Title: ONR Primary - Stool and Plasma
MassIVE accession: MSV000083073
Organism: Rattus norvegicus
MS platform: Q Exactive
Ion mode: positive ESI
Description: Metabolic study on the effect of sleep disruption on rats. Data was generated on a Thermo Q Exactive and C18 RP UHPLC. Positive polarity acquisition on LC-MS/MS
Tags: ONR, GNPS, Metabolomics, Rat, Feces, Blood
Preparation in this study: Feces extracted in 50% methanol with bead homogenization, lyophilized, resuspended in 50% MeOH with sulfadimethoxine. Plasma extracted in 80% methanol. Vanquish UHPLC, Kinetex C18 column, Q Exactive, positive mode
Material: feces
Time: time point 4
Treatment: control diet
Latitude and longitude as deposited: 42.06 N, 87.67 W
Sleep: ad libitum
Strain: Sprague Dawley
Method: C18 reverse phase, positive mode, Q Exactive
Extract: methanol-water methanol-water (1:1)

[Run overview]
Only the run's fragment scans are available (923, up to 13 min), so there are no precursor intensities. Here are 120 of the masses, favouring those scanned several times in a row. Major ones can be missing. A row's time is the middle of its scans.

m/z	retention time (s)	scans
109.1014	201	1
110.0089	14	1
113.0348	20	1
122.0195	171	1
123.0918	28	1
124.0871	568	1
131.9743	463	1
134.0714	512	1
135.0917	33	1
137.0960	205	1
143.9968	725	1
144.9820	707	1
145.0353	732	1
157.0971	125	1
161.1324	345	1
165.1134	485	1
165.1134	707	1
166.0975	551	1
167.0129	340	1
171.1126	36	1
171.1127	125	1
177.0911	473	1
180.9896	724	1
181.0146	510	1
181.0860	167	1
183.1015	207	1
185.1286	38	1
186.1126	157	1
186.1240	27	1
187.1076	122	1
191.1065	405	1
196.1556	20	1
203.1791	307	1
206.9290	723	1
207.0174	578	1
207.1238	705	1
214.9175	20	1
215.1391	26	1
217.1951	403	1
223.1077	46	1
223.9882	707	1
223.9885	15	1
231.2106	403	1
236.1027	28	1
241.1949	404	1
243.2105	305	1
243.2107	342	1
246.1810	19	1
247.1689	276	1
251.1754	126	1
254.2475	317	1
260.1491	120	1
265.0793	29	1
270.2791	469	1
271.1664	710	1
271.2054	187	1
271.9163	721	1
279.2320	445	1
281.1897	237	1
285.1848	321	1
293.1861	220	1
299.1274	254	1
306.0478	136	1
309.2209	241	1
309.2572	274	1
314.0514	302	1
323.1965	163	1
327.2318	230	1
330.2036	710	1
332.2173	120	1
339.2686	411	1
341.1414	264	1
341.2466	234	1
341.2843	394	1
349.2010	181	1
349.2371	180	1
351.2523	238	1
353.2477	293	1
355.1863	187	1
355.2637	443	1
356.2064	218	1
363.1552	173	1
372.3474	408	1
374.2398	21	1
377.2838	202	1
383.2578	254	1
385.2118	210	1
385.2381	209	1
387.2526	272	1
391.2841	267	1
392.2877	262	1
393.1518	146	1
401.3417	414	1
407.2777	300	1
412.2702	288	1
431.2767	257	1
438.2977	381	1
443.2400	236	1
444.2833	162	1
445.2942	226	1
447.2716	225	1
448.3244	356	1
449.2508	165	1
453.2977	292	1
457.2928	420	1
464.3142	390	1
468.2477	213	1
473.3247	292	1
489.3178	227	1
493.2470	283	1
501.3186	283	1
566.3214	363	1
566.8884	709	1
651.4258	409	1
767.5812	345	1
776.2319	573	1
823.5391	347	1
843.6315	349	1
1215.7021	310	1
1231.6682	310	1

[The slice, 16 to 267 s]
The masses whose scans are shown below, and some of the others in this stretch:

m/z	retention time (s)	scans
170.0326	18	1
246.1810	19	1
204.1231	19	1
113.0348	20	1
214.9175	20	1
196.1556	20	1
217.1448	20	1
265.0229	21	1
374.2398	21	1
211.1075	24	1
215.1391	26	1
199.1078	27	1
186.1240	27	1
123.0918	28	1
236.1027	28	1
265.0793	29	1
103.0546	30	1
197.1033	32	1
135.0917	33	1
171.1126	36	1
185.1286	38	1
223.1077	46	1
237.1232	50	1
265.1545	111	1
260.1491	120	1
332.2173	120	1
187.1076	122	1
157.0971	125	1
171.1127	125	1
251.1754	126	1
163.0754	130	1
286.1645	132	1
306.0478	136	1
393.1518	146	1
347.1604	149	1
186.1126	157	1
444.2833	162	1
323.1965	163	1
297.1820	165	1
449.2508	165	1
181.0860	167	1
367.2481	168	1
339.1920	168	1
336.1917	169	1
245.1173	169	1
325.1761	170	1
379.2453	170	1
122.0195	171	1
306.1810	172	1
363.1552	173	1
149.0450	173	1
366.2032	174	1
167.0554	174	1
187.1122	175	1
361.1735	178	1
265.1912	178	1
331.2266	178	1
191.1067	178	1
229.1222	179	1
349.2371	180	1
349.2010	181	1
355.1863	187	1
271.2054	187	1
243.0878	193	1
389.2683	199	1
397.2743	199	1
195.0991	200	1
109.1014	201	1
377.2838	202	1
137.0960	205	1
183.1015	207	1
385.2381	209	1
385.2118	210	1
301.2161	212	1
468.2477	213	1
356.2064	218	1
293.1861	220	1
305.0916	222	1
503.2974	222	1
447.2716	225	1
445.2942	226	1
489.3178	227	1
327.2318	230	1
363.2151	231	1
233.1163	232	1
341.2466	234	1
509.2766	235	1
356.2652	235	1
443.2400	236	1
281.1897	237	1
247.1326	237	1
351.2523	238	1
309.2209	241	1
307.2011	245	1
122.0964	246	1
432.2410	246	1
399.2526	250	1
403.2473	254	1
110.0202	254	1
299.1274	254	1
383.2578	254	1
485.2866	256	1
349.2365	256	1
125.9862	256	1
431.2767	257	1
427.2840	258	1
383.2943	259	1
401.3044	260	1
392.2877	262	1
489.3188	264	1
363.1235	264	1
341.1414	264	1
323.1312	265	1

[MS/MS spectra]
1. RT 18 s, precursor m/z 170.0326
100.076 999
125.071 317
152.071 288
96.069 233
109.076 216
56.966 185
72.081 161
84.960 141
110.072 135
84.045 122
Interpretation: Best ion formula, uncertain: C4H9KN3O2+. Another ion of the same compound would help confirm this. Much of the strong signal is not assigned to this ion.

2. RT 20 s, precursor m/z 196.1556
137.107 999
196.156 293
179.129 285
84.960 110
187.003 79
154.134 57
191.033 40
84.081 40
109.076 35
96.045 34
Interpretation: Ion C9H18N5+, likely [M+H]+ of C9H17N5; structure open.
Assigned peaks:
196.156 = C9H18N5+ (precursor)
179.129 = C9H15N4+ (NH3 lost)
154.134 = C8H16N3+ (CH2N2 lost)
137.107 = C8H13N2+ (CH5N3 lost)
84.081 = C5H10N+

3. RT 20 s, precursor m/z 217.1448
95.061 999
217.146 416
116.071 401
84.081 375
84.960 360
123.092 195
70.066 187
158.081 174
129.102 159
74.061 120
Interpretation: Small ions: 123.092 C7H11N2+, 95.061 C5H7N2+, 84.081 C5H10N+, 70.066 C4H8N+.

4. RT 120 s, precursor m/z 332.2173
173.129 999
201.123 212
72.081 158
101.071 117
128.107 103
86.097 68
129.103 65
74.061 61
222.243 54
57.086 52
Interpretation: Ion C15H30N3O5+, likely [M+H]+ of C15H29N3O5; structure open. Likely class: Carboxylic acids and derivatives.
Assigned peaks:
201.123 = C9H17N2O3+
173.129 = C8H17N2O2+
129.103 = C6H13N2O+
128.107 = C7H14NO+
101.071 = C4H9N2O+
86.097 = C5H12N+
74.061 = C3H8NO+
72.081 = C4H10N+
Possible structures for C15H29N3O5 [M+H]+ (probability):
Thr-Val-Leu, CC(C)CC(NC(=O)C(NC(=O)C(N)C(C)O)C(C)C)C(=O)O: 21%
Thr-Val-Ile, CCC(C)C(NC(=O)C(NC(=O)C(N)C(C)O)C(C)C)C(=O)O: 9%
something else: 70%

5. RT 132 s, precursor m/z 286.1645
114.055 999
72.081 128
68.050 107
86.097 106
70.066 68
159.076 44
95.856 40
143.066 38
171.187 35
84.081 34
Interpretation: Best ion formula, uncertain: C14H24NO5+. The call may need more than this one scan.
Assigned peaks:
114.055 = C5H8NO2+
86.097 = C5H12N+
72.081 = C4H10N+
70.066 = C4H8N+
68.050 = C4H6N+

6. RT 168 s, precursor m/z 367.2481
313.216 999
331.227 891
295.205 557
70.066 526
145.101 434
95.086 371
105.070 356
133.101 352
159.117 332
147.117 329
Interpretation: Losses from the precursor: 2 H2O to 331.227, 3 H2O to 313.216. Small ions: 159.117 C12H15+, 147.117 C11H15+, 145.101 C11H13+, 133.101 C10H13+, 105.070 C8H9+, 95.086 C7H11+, 70.066 C4H8N+.

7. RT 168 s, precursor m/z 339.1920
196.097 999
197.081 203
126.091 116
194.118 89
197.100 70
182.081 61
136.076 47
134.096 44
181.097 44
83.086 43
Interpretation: Candidate ion formulas, none certain: C17H27N2O5+, score 0.18. Small ions: 126.091 C7H12NO+.

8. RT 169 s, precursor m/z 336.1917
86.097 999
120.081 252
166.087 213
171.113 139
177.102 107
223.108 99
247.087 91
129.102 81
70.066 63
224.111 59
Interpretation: [M+H]+ of C17H25N3O4; a weak lead is Ile-Gly-Phe, CCC(C)C(N)C(=O)NCC(=O)NC(Cc1ccccc1)C(=O)O or something close to it. Likely class: Polypeptides.
Assigned peaks:
223.108 = C11H15N2O3+
177.102 = C10H13N2O+
171.113 = C8H15N2O2+
166.087 = C9H12NO2+
129.102 = C6H13N2O+
120.081 = C8H10N+
86.097 = C5H12N+
70.066 = C4H8N+

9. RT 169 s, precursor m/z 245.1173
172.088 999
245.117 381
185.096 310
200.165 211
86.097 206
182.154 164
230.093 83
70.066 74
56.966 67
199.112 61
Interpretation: Losses from the precursor: C2H4O2 to 185.096. Small ions: 70.066 C4H8N+.

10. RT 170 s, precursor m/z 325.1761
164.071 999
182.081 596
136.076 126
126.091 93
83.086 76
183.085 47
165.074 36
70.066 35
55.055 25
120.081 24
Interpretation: Best ion formula, uncertain: C16H25N2O5+. The call may need more than this one scan.
Assigned peaks:
182.081 = C9H12NO3+
164.071 = C9H10NO2+
136.076 = C8H10NO+
126.091 = C7H12NO+
83.086 = C6H11+

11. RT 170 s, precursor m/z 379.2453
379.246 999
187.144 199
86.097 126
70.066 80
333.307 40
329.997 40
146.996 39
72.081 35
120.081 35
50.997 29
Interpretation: Best ion formula, uncertain: C17H35N2O7+. Possibly formed in the source.
Assigned peaks:
379.246 = C17H35N2O7+ (precursor)
187.144 = C9H19N2O2+
120.081 = C8H10N+
86.097 = C5H12N+
72.081 = C4H10N+
70.066 = C4H8N+

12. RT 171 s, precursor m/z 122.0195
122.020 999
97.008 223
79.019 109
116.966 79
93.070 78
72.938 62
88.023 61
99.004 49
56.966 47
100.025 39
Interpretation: No confident match or formula.

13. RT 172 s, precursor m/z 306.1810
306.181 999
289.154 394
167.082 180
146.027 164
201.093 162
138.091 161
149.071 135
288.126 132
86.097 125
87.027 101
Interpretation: Best ion formula, uncertain: C16H24N3O3+. A better scan would help confirm this.

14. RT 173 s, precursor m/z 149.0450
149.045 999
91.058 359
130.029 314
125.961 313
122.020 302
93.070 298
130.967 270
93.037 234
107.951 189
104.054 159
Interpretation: No annotation.

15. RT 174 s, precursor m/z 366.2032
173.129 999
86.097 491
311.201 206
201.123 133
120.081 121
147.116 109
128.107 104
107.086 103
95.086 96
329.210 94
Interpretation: Ion C18H28N3O5+, likely [M+H]+ of C18H27N3O5; structure open. Likely class: Polypeptides.
Assigned peaks:
201.123 = C9H17N2O3+
173.129 = C8H17N2O2+
147.116 = C11H15+
128.107 = C7H14NO+
120.081 = C8H10N+
107.086 = C8H11+
95.086 = C7H11+
86.097 = C5H12N+
Possible structures for C18H27N3O5 [M+H]+ (probability):
Ser-Leu-Phe, CC(C)CC(NC(=O)C(N)CO)C(=O)NC(Cc1ccccc1)C(=O)O: 11%
Leu-Ser-Phe, CC(C)CC(N)C(=O)NC(CO)C(=O)NC(Cc1ccccc1)C(=O)O: 4%
something else: 85%

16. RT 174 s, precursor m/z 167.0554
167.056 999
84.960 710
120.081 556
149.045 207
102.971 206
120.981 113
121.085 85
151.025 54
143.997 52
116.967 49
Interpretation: Losses from the precursor: H2O to 149.045. Small ions: 149.045 C5H9O5+.

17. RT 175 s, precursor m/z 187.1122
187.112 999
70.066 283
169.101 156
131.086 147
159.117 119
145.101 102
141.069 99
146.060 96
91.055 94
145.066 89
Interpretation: Losses from the precursor: H2O to 169.101, CO to 159.117, C2H2O to 145.101, C3H6 to 145.066. Small ions: 169.101 C13H13+, 159.117 C12H15+, 145.101 C11H13+, 131.086 C10H11+.

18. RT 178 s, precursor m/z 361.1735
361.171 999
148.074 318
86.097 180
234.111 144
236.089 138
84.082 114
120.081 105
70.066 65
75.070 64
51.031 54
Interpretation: Candidate ion formulas, none certain: C17H26N2NaO5+, score 0.08. Small ions: 120.081 C8H10N+, 86.097 C5H12N+, 84.082 C5H10N+.

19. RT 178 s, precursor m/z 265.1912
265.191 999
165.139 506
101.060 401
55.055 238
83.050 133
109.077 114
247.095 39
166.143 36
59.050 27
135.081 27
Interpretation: Best ion formula, uncertain: C15H25N2O2+.
Assigned peaks:
265.191 = C15H25N2O2+ (precursor)
165.139 = C10H17N2+
135.081 = C9H11O+
109.077 = C6H9N2+
101.060 = C5H9O2+
83.050 = C5H7O+
59.050 = C3H7O+
55.055 = C4H7+

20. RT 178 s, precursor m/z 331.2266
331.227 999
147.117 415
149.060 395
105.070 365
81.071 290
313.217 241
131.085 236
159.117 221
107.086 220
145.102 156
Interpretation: Losses from the precursor: H2O to 313.217. Small ions: 159.117 C12H15+, 147.117 C11H15+, 145.102 C11H13+, 131.085 C10H11+, 107.086 C8H11+, 105.070 C8H9+, 81.071 C6H9+.

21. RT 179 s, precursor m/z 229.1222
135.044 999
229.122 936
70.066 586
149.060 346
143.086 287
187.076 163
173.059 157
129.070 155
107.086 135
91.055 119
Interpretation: Losses from the precursor: C3H6 to 187.076, C4H8 to 173.059. Small ions: 143.086 C11H11+, 129.070 C10H9+, 107.086 C8H11+, 91.055 C7H7+, 70.066 C4H8N+.

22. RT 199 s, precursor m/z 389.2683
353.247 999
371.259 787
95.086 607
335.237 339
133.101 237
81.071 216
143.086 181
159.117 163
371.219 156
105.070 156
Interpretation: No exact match. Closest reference: Carda-5,20(22)-dienolide, 3,14-dihydroxy-, (3beta,9xi)-, CC12CCC(O)CC1=CCC1C2CCC2(C)C(C3=CC(=O)OC3)CCC12O ([M+H]+ 373.2373), shifted by +16.0313 (+CH4). So [M+H]+ of C24H36O4. The formula is firmer than the structure.
Assigned peaks:
371.259 = C24H35O3+ (H2O lost)
353.247 = C24H33O2+ (2 H2O lost)
335.237 = C24H31O+ (3 H2O lost)
159.117 = C12H15+
143.086 = C11H11+
133.101 = C10H13+
105.070 = C8H9+
95.086 = C7H11+
81.071 = C6H9+

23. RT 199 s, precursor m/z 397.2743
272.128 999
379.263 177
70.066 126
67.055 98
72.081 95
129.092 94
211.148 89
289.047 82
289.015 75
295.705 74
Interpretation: Small ions: 129.092 C7H13O2+, 72.081 C4H10N+, 70.066 C4H8N+, 67.055 C5H7+.

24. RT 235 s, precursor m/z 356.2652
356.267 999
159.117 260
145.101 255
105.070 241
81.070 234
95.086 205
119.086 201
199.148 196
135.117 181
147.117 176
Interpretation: Small ions: 159.117 C12H15+, 147.117 C11H15+, 145.101 C11H13+, 135.117 C10H15+, 119.086 C9H11+, 105.070 C8H9+, 95.086 C7H11+, 81.070 C6H9+.

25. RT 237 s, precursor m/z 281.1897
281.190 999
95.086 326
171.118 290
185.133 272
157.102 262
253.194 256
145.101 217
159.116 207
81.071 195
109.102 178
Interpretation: Ion formula C20H25O+; adduct and structure open. Likely class: Prenol lipids.
Assigned peaks:
281.190 = C20H25O+ (precursor)
185.133 = C14H17+ (C6H8O lost)
171.118 = C13H15+
159.116 = C12H15+
157.102 = C12H13+
145.101 = C11H13+
109.102 = C8H13+
95.086 = C7H11+
81.071 = C6H9+

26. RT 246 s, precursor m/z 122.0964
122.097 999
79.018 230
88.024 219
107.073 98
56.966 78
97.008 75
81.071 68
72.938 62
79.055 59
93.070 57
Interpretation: Ion C8H12N+, likely [M+H]+ of C8H11N; structure open.

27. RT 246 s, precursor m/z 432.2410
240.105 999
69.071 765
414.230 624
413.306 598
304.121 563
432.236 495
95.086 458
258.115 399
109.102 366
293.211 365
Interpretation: Best ion formula, uncertain: C21H38NO6S+.
Assigned peaks:
293.211 = C18H29O3+
240.105 = C12H18NO2S+
109.102 = C8H13+
95.086 = C7H11+
69.071 = C5H9+

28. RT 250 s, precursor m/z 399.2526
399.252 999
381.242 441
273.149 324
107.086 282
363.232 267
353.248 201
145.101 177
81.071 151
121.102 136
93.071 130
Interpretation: Ion formula C25H35O4+; adduct and structure open.
Assigned peaks:
399.252 = C25H35O4+ (precursor)
363.232 = C25H31O2+ (2 H2O lost)
353.248 = C24H33O2+ (CH2O2 lost)
273.149 = C17H21O3+
145.101 = C11H13+
121.102 = C9H13+
107.086 = C8H11+
93.071 = C7H9+
81.071 = C6H9+

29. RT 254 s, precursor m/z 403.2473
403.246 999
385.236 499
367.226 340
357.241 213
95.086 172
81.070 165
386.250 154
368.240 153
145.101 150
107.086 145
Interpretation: Losses from the precursor: 2 H2O to 367.226. Small ions: 145.101 C11H13+, 107.086 C8H11+, 95.086 C7H11+, 81.070 C6H9+.

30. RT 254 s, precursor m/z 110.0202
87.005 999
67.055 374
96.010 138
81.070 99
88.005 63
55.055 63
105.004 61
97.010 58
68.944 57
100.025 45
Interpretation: Reads as inorganic or metal-containing ion. A better scan would help confirm this.

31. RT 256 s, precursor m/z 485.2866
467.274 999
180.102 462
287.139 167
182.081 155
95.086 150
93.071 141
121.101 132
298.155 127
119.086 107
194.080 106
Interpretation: Small ions: 121.101 C9H13+, 119.086 C9H11+, 95.086 C7H11+.

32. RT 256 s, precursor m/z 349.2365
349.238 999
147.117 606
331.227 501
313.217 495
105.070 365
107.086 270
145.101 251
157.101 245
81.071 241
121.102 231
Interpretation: [M+H]+ of C21H32O4; a weak lead is Alfadolone, CC12CC(=O)C3C(CCC4CC(O)CCC43C)C1CCC2C(=O)CO or something close to it.
Assigned peaks:
349.238 = C21H33O4+ (precursor)
331.227 = C21H31O3+ (H2O lost)
313.217 = C21H29O2+ (2 H2O lost)
157.101 = C12H13+
147.117 = C11H15+
145.101 = C11H13+
121.102 = C9H13+
107.086 = C8H11+
105.070 = C8H9+
81.071 = C6H9+
Possible structures for C21H32O4 [M+H]+ (probability):
Alfadolone, CC12CC(=O)C3C(CCC4CC(O)CCC43C)C1CCC2C(=O)CO: 23%
CC(=O)C1(O)CCC2C3CCC4CC(O)CCC4(C)C3C(=O)CC21C: 20%
CC(=O)C1CCC2C3CCC4CC(O)C(O)CC4(C)C3C(=O)CC12C: 7%
something else: 50%

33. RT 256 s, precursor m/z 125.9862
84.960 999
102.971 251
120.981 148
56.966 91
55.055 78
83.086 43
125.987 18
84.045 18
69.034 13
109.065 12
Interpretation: Probably not a sample metabolite as such: calcium adduct ion, CaC3H4NO2+.

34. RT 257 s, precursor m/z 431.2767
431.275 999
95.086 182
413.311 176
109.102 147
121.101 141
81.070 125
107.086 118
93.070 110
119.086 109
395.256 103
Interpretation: Losses from the precursor: 2 H2O to 395.256. Small ions: 121.101 C9H13+, 119.086 C9H11+, 109.102 C8H13+, 107.086 C8H11+, 95.086 C7H11+, 93.070 C7H9+, 81.070 C6H9+.

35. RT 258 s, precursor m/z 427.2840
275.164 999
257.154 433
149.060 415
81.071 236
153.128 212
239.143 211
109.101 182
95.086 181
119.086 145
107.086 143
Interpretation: Best ion formula, uncertain: C27H39O4+.
Assigned peaks:
275.164 = C17H23O3+
257.154 = C17H21O2+
153.128 = C10H17O+
149.060 = C9H9O2+
119.086 = C9H11+
109.101 = C8H13+
107.086 = C8H11+
95.086 = C7H11+
81.071 = C6H9+

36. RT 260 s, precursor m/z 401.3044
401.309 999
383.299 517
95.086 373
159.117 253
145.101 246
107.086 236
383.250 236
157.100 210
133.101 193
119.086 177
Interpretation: Small ions: 145.101 C11H13+, 133.101 C10H13+, 119.086 C9H11+, 107.086 C8H11+, 95.086 C7H11+.

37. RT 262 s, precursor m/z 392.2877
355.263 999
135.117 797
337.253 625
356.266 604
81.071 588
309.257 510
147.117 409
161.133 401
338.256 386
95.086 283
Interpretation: [M+H]+ of C24H38O4; probably 12-Ketolithocholic acid, CC(CCC(=O)O)C1CCC2C3CCC4CC(O)CCC4(C)C3CC(=O)C12C or a near isomer. Likely class: Steroids and steroid derivatives. The selected precursor is its M+1 isotope peak.

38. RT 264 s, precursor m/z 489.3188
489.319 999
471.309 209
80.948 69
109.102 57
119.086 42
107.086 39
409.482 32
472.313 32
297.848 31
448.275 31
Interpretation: Best ion formula, uncertain: C27H46NaO6+.
Assigned peaks:
489.319 = C27H46NaO6+ (precursor)
471.309 = C27H44NaO5+ (H2O lost)
119.086 = C9H11+
109.102 = C8H13+
107.086 = C8H11+

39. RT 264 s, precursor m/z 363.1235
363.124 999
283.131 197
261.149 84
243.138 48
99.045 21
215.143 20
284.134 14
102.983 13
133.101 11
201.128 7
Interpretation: Ion C17H24NaO5S+, likely [M+Na]+ of C17H24O5S; structure open. Another ion of the same compound would help confirm this.
Assigned peaks:
363.124 = C17H24NaO5S+ (precursor)
283.131 = C16H20NaO3+ (CH4O2S lost)
261.149 = C16H21O3+
243.138 = C16H19O2+
215.143 = C15H19O+
133.101 = C10H13+
102.983 = CH4NaO2S+
99.045 = C5H7O2+

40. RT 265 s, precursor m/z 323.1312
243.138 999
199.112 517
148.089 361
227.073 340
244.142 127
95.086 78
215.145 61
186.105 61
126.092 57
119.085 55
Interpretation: Candidate ion formulas, none certain: C17H23O4S+, score 0.51. If right, neutral C17H22O4S, [M+H]+. Under C17H23O4S+: assigned product ions: 243.138 C16H19O2+, 227.073 C11H15O3S+, 215.145 C15H19O+, 199.112 C14H15O+, 119.085 C9H11+, 95.086 C7H11+.

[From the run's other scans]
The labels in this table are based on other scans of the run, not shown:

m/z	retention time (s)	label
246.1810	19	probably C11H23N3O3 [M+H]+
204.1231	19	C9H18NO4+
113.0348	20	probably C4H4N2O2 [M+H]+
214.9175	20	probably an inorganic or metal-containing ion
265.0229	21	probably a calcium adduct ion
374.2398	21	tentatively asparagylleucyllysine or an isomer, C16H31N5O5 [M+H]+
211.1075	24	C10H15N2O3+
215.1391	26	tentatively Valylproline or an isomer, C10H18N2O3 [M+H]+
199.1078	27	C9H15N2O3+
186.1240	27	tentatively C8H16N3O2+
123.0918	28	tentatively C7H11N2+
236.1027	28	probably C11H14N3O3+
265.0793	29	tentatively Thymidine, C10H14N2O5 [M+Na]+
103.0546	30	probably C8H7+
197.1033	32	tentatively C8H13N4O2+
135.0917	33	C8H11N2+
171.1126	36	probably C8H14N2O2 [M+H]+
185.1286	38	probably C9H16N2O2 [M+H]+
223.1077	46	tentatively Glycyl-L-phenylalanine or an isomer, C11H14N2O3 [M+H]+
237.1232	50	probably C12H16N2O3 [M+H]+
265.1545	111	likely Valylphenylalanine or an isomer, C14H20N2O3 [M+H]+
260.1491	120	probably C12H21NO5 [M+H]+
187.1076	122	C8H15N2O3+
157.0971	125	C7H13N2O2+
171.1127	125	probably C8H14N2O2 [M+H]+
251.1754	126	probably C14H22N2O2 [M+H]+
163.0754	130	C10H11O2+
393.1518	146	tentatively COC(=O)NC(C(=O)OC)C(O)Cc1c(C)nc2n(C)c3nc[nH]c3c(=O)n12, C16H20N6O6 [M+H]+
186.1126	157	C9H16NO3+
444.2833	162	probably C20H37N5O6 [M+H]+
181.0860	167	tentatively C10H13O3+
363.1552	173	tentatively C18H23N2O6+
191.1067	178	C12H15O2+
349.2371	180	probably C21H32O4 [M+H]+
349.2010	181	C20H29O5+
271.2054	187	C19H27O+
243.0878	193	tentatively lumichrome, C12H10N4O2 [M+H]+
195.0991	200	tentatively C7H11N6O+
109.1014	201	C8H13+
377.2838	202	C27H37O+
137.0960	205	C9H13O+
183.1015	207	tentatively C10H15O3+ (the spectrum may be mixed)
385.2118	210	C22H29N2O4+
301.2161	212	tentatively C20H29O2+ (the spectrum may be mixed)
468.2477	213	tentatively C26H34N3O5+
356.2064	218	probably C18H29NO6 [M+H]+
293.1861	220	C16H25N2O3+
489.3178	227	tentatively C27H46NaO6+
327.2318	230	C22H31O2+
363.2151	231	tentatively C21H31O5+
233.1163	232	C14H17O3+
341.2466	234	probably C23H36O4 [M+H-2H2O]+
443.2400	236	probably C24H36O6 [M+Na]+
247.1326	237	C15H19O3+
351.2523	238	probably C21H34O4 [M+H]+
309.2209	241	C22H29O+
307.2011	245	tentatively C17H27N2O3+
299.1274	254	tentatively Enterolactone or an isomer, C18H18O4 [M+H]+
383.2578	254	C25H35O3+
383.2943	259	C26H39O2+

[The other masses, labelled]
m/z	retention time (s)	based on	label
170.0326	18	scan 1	tentatively C4H9KN3O2+ (the spectrum may be mixed)
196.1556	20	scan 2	probably C9H17N5 [M+H]+
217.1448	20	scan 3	unknown
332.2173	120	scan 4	probably C15H29N3O5 [M+H]+
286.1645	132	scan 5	tentatively C14H24NO5+
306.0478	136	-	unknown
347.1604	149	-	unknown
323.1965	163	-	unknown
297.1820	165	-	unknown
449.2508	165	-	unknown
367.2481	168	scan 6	unknown
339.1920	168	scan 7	unknown
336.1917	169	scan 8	tentatively Ile-Gly-Phe or an isomer, C17H25N3O4 [M+H]+
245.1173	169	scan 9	unknown
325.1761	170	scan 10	tentatively C16H25N2O5+
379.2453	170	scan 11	tentatively C17H35N2O7+
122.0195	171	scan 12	unknown
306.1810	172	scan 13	tentatively C16H24N3O3+
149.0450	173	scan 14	unknown
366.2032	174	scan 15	probably C18H27N3O5 [M+H]+
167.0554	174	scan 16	unknown
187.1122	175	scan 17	unknown
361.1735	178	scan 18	unknown
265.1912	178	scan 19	tentatively C15H25N2O2+
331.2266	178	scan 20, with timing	probably [M+H-H2O]+ of the molecule that gives 349.2371 (C21H32O4)
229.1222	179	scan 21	unknown
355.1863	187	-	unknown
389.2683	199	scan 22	probably C24H36O4 [M+H]+
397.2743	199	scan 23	unknown
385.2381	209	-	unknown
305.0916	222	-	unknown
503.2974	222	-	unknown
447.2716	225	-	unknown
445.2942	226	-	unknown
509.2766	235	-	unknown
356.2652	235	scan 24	unknown
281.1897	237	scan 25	C20H25O+
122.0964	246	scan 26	probably C8H11N [M+H]+
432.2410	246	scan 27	tentatively C21H38NO6S+
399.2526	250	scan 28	C25H35O4+
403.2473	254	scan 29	unknown
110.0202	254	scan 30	probably an inorganic or metal-containing ion
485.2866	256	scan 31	unknown
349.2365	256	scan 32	tentatively Alfadolone or an isomer, C21H32O4 [M+H]+
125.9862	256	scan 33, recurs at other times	probably a calcium adduct ion (perhaps background, or a peak's tail)
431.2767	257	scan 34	unknown
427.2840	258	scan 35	tentatively C27H39O4+
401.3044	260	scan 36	unknown
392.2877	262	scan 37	perhaps an isotope peak of C24H39O4+
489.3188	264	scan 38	tentatively C27H46NaO6+
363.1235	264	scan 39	probably C17H24O5S [M+Na]+
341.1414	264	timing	probably [M+H]+ of the molecule that gives 363.1235 (C17H24O5S)
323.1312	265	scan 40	unknown

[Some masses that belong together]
- At 180 s, 2 masses probably come from one molecule, C21H32O4: 349.2371 [M+H]+ and 331.2266 [M+H-H2O]+.
- At 264 s, 2 masses probably come from one molecule, C17H24O5S: 363.1235 [M+Na]+ and 341.1414 [M+H]+.